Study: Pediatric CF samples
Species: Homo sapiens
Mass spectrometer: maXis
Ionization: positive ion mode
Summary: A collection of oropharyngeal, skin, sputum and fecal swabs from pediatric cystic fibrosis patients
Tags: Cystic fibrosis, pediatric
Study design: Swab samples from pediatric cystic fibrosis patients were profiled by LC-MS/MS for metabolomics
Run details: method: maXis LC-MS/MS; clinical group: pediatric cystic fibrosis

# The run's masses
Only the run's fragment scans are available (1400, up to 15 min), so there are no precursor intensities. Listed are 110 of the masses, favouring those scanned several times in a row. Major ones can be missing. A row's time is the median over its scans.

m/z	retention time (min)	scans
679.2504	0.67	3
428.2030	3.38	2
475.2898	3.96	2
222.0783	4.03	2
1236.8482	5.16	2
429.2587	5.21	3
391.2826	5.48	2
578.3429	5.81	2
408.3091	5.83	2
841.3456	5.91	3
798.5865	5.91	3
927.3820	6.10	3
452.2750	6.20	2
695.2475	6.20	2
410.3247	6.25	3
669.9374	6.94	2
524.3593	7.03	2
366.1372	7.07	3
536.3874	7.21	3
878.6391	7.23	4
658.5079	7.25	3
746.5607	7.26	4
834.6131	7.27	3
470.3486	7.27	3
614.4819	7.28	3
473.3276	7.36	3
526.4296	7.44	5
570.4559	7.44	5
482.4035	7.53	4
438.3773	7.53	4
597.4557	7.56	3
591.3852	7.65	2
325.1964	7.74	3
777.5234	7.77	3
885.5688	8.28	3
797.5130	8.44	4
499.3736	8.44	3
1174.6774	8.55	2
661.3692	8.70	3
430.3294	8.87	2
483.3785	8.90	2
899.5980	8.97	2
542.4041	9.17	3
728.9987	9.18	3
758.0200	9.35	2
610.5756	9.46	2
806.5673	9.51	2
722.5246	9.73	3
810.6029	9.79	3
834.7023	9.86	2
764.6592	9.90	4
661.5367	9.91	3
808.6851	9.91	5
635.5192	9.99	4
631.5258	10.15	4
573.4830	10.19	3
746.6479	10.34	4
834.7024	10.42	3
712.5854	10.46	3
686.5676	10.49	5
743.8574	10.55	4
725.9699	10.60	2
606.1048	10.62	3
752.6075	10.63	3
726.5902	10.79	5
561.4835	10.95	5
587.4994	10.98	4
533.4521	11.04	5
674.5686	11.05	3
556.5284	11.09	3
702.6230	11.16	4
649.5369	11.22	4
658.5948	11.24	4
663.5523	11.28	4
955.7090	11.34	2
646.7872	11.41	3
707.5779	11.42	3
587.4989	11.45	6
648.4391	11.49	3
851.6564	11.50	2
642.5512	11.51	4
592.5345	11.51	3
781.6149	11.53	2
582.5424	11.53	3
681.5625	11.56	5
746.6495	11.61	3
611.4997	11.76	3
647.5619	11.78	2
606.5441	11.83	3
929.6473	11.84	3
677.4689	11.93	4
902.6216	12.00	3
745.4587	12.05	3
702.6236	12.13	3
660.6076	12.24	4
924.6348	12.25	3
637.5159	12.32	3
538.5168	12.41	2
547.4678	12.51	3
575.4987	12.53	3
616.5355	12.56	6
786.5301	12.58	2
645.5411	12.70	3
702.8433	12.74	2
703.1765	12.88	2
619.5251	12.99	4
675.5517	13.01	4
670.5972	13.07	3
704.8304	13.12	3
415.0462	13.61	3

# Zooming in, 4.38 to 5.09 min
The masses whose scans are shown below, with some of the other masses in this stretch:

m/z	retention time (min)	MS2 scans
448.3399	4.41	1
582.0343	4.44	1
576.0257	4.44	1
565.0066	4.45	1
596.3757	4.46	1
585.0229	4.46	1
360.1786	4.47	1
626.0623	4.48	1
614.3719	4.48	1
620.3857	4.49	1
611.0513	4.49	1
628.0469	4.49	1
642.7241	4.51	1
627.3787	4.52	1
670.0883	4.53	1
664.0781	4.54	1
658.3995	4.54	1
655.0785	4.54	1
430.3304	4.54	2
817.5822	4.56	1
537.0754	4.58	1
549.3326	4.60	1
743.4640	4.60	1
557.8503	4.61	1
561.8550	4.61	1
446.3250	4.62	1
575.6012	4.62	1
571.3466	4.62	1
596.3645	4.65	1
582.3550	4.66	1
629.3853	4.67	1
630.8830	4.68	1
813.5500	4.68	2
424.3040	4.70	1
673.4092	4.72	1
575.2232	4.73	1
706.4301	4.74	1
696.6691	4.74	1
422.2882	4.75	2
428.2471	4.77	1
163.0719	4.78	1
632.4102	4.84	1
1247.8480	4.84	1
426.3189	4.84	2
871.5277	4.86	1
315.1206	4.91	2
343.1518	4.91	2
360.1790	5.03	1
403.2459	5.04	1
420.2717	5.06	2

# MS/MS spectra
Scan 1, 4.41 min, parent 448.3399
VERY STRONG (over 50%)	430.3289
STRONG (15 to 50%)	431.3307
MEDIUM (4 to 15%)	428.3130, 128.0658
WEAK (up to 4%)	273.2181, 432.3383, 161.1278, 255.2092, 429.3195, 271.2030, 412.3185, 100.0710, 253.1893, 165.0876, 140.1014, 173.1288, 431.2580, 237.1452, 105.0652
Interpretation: Ion formula C27H46NO4+; adduct and structure open. A better scan would help confirm this. Confidence 0.90.
Assigned peaks: 430.3289 = C27H44NO3+ (loss of H2O)

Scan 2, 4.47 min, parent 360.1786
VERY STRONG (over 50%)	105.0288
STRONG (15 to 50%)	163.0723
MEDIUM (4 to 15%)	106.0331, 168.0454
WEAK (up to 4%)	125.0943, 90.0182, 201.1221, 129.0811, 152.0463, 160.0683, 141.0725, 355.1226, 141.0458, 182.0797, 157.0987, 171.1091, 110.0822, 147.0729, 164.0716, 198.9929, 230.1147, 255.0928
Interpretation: Tentative composition C20H26NO5+. A better scan would help confirm this. Some main peaks are unassigned, so the spectrum may be mixed.

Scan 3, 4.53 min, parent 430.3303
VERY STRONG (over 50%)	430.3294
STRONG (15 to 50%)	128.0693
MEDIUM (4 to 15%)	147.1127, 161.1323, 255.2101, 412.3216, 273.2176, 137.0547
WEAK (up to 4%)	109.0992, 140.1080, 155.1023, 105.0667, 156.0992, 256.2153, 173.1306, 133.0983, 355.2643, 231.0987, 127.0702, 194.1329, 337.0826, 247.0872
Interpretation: Ion formula C27H44NO3+; adduct and structure open.

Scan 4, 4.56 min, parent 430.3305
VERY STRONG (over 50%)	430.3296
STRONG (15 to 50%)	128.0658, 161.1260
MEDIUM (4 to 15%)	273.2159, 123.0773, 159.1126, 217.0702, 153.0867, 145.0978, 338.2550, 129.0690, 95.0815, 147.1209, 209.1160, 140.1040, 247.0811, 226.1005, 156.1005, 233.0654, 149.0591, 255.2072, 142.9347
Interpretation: Tentative composition C27H44NO3+.

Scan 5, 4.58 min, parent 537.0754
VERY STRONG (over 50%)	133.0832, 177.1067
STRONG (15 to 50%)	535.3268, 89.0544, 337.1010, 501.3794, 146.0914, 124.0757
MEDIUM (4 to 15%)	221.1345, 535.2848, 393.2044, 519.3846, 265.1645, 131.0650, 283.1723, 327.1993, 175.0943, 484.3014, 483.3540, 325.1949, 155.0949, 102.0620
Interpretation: By mass alone: 146.0914 C5H12N3O2+, 124.0757 C7H10NO+.

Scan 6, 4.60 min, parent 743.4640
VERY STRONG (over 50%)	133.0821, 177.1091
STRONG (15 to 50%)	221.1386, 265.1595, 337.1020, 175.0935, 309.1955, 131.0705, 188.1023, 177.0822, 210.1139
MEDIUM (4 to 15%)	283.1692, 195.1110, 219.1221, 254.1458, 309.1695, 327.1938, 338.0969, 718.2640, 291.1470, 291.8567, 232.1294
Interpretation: By mass alone: 131.0705 C6H11O3+.

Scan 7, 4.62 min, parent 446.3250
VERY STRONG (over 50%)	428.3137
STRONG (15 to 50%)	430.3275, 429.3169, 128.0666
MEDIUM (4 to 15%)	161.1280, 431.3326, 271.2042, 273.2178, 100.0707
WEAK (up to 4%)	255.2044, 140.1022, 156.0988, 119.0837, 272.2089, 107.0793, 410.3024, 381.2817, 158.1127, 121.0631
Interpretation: Precursor loses H2O to 428.3137. By mass alone: 161.1280 C7H17N2O2+.

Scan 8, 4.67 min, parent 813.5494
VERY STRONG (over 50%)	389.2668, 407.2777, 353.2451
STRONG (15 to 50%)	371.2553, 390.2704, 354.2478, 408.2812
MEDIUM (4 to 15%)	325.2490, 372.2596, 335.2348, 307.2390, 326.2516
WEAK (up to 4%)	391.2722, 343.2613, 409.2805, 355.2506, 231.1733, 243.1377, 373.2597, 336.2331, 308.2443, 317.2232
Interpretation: Ion formula C48H77O10+; adduct and structure open. Confidence 1.00. Class: Steroids and steroid derivatives.
Assigned peaks: 335.2348 = C24H31O+; 353.2451 = C24H33O2+; 371.2553 = C24H35O3+; 389.2668 = C24H37O4+; 407.2777 = C24H39O5+

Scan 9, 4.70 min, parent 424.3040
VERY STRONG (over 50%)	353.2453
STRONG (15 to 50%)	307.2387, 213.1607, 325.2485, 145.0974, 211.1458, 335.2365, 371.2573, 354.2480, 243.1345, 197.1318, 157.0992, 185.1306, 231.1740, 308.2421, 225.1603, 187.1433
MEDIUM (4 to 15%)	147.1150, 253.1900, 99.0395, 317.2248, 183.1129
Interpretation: C24H42NO5+; most likely C24H38O5 as [M+NH4]+. No structure assigned. Some main peaks are unassigned, so the spectrum may be mixed.

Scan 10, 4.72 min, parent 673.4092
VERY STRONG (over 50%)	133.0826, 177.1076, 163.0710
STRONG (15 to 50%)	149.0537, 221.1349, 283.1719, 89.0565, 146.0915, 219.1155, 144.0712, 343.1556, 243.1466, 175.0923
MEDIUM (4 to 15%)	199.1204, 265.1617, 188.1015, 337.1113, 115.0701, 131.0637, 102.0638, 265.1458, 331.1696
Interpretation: By mass alone: 146.0915 C5H12N3O2+.

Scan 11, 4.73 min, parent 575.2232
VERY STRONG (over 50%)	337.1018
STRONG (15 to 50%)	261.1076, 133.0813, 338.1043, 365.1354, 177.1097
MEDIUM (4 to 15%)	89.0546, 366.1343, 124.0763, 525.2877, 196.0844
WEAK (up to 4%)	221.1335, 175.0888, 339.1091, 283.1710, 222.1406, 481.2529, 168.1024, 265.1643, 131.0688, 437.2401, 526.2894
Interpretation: Tentative composition C31H36NaO9+. A better scan would help confirm this.

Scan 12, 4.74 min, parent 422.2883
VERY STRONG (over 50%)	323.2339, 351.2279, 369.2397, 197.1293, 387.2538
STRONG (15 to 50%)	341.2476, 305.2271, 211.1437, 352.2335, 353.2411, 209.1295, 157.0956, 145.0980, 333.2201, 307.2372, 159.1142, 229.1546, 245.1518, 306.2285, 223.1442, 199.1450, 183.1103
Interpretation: C24H40NO5+; most likely C24H36O5 as [M+NH4]+. No structure assigned. Some main peaks are unassigned, so the spectrum may be mixed.

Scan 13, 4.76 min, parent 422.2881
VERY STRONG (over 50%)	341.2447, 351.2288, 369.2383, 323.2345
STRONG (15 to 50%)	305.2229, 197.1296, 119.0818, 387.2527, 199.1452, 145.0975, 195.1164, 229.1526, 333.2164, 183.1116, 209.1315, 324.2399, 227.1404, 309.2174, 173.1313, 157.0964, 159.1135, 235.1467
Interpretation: C24H40NO5+; most likely C24H36O5 as [M+NH4]+. No structure assigned. Some main peaks are unassigned, so the spectrum may be mixed.

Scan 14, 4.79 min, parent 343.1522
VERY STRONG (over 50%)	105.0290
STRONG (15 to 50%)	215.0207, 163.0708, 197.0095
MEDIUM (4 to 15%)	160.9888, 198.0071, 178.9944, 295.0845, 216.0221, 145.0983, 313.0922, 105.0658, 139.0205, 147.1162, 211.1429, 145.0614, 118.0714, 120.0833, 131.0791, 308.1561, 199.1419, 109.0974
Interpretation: Ion formula C20H23O5+; adduct and structure open. Some main peaks are unassigned, so the spectrum may be mixed.

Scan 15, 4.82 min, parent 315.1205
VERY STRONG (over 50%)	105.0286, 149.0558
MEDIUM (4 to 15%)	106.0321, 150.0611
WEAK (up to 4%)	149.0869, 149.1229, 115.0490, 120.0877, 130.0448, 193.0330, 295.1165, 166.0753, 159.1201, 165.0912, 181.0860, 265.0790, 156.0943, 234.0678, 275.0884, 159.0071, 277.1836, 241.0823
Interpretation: Ion formula C18H19O5+; adduct and structure open. A better scan would help confirm this. Some main peaks are unassigned, so the spectrum may be mixed.

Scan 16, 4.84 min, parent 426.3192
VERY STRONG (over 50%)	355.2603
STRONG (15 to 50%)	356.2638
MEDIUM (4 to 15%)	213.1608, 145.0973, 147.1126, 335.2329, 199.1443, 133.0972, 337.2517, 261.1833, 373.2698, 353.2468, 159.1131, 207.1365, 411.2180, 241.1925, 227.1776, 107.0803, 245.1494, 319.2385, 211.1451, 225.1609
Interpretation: Tentatively cholic acid, CC(CCC(=O)O)C1CCC2C3C(O)CC4CC(O)CCC4(C)C3CC(O)C12C or a related isomer (C24H40O5, [M+NH4]+). Confidence 0.60. Class: Steroids and steroid derivatives. A better scan would help confirm this.
Assigned peaks: 207.1365 = C13H19O2+; 227.1776 = C17H23+; 337.2517 = C24H33O+; 355.2603 = C24H35O2+
Structure candidates for C24H40O5 [M+NH4]+, most likely first: cholic acid, CC(CCC(=O)O)C1CCC2C3C(O)CC4CC(O)CCC4(C)C3CC(O)C12C, p=0.24; 1beta,3alpha,7alpha-Trihydroxy-5beta-cholan-24-oic Acid, CC(CCC(=O)O)C1CCC2C3C(O)CC4CC(O)CC(O)C4(C)C3CCC12C, p=0.07; CC(CCC(=O)O)C1CCC2C3C(O)CC4CC(O)CCC4(C)C3C(O)CC12C, p=0.05; avicholic acid, CC(CCC(=O)O)C1C(O)CC2C3C(O)CC4CC(O)CCC4(C)C3CCC21C, p=0.05; CC(C(=O)O)C(C)C1CCC2C3C(O)CC4CC(O)CCC4(C)C3CC(O)C12C, p=0.04; something else, p=0.55

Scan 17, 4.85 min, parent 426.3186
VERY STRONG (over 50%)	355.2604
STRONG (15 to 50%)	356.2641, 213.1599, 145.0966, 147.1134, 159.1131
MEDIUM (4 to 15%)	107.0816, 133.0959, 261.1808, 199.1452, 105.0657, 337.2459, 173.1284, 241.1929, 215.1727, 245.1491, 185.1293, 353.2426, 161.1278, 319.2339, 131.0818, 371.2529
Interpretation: Ion formula C24H44NO5+; adduct and structure open. A better scan would help confirm this. Some main peaks are unassigned, so the spectrum may be mixed.

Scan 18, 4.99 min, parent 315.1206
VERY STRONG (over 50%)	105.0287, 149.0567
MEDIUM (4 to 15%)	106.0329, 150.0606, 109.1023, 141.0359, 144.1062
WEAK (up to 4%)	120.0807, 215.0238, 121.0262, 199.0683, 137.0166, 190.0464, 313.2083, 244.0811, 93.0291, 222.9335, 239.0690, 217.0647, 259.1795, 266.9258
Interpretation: Ion formula C18H19O5+; adduct and structure open. A better scan would help confirm this. Some main peaks are unassigned, so the spectrum may be mixed.

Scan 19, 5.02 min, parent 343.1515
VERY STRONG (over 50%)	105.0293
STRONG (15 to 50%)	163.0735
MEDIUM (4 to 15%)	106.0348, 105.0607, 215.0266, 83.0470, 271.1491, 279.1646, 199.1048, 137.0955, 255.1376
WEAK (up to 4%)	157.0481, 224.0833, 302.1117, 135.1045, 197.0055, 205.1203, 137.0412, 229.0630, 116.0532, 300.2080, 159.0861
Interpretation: Ion formula C20H23O5+; adduct and structure open. Some main peaks are unassigned, so the spectrum may be mixed.

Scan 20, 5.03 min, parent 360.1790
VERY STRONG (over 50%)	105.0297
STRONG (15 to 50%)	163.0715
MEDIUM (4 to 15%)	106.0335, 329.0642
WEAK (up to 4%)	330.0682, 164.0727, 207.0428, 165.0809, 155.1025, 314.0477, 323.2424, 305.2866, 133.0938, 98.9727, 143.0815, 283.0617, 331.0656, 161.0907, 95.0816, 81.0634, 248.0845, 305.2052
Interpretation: Ion formula C20H26NO5+; adduct and structure open. A better scan would help confirm this. Some main peaks are unassigned, so the spectrum may be mixed.

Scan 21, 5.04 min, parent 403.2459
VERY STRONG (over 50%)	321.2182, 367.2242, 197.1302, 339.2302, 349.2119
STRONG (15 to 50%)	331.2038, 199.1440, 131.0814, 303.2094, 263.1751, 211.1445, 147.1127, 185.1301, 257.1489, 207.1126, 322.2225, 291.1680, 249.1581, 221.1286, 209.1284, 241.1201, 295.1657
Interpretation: Precursor loses 2 H2O to 367.2242, CH2O2 + H2O to 339.2302. By mass alone: 131.0814 C5H11N2O2+.

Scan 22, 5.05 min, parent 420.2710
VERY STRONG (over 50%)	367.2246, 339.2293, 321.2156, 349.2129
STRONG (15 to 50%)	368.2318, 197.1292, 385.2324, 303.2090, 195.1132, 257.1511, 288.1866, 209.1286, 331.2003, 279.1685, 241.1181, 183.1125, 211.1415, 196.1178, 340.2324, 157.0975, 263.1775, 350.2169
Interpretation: Ion formula C24H38NO5+; adduct and structure open. A better scan would help confirm this.

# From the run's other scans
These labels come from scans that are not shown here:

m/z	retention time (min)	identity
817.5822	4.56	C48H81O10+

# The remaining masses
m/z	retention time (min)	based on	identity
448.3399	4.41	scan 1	probably C27H46NO4+
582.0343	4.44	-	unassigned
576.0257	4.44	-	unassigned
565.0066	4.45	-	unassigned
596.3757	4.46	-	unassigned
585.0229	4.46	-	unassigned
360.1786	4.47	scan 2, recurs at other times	tentatively C20H26NO5+ (the spectrum may be mixed) (perhaps background, or a peak's tail)
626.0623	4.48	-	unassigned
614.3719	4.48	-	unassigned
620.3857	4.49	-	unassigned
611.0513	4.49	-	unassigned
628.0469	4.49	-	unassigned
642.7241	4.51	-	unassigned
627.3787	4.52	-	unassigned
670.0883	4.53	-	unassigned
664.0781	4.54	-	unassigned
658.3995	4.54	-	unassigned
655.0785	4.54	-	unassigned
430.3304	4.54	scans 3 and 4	probably C27H44NO3+
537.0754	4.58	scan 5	unassigned
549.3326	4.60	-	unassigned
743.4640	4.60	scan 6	unassigned
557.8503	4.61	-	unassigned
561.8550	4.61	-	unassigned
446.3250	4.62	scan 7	unassigned
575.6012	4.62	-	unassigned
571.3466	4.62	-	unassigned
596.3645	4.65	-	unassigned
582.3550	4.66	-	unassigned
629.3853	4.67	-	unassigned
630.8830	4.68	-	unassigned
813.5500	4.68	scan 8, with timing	probably [2M+H]+ of the molecule that gives 424.3040 (C24H38O5)
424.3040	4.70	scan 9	probably C24H38O5 [M+NH4]+ (the spectrum may be mixed)
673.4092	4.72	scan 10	unassigned
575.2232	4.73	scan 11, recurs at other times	tentatively C31H36NaO9+ (perhaps background, or a peak's tail)
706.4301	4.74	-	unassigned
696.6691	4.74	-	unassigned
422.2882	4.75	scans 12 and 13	probably C24H36O5 [M+NH4]+ (the spectrum may be mixed)
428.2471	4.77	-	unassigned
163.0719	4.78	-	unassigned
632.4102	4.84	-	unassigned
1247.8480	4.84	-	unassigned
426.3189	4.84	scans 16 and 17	tentatively cholic acid or an isomer, C24H40O5 [M+NH4]+
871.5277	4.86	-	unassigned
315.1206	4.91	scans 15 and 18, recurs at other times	probably C18H19O5+ (the spectrum may be mixed) (perhaps background, or a peak's tail)
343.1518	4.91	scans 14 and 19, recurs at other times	probably C20H23O5+ (the spectrum may be mixed) (perhaps background, or a peak's tail)
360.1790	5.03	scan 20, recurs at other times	probably C20H26NO5+ (the spectrum may be mixed) (perhaps background, or a peak's tail)
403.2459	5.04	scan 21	unassigned
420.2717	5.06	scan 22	probably C24H38NO5+

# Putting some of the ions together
- At 4.70 min, 2 masses probably come from one molecule, C24H38O5: 424.3040 [M+NH4]+ and 813.5500 [2M+H]+.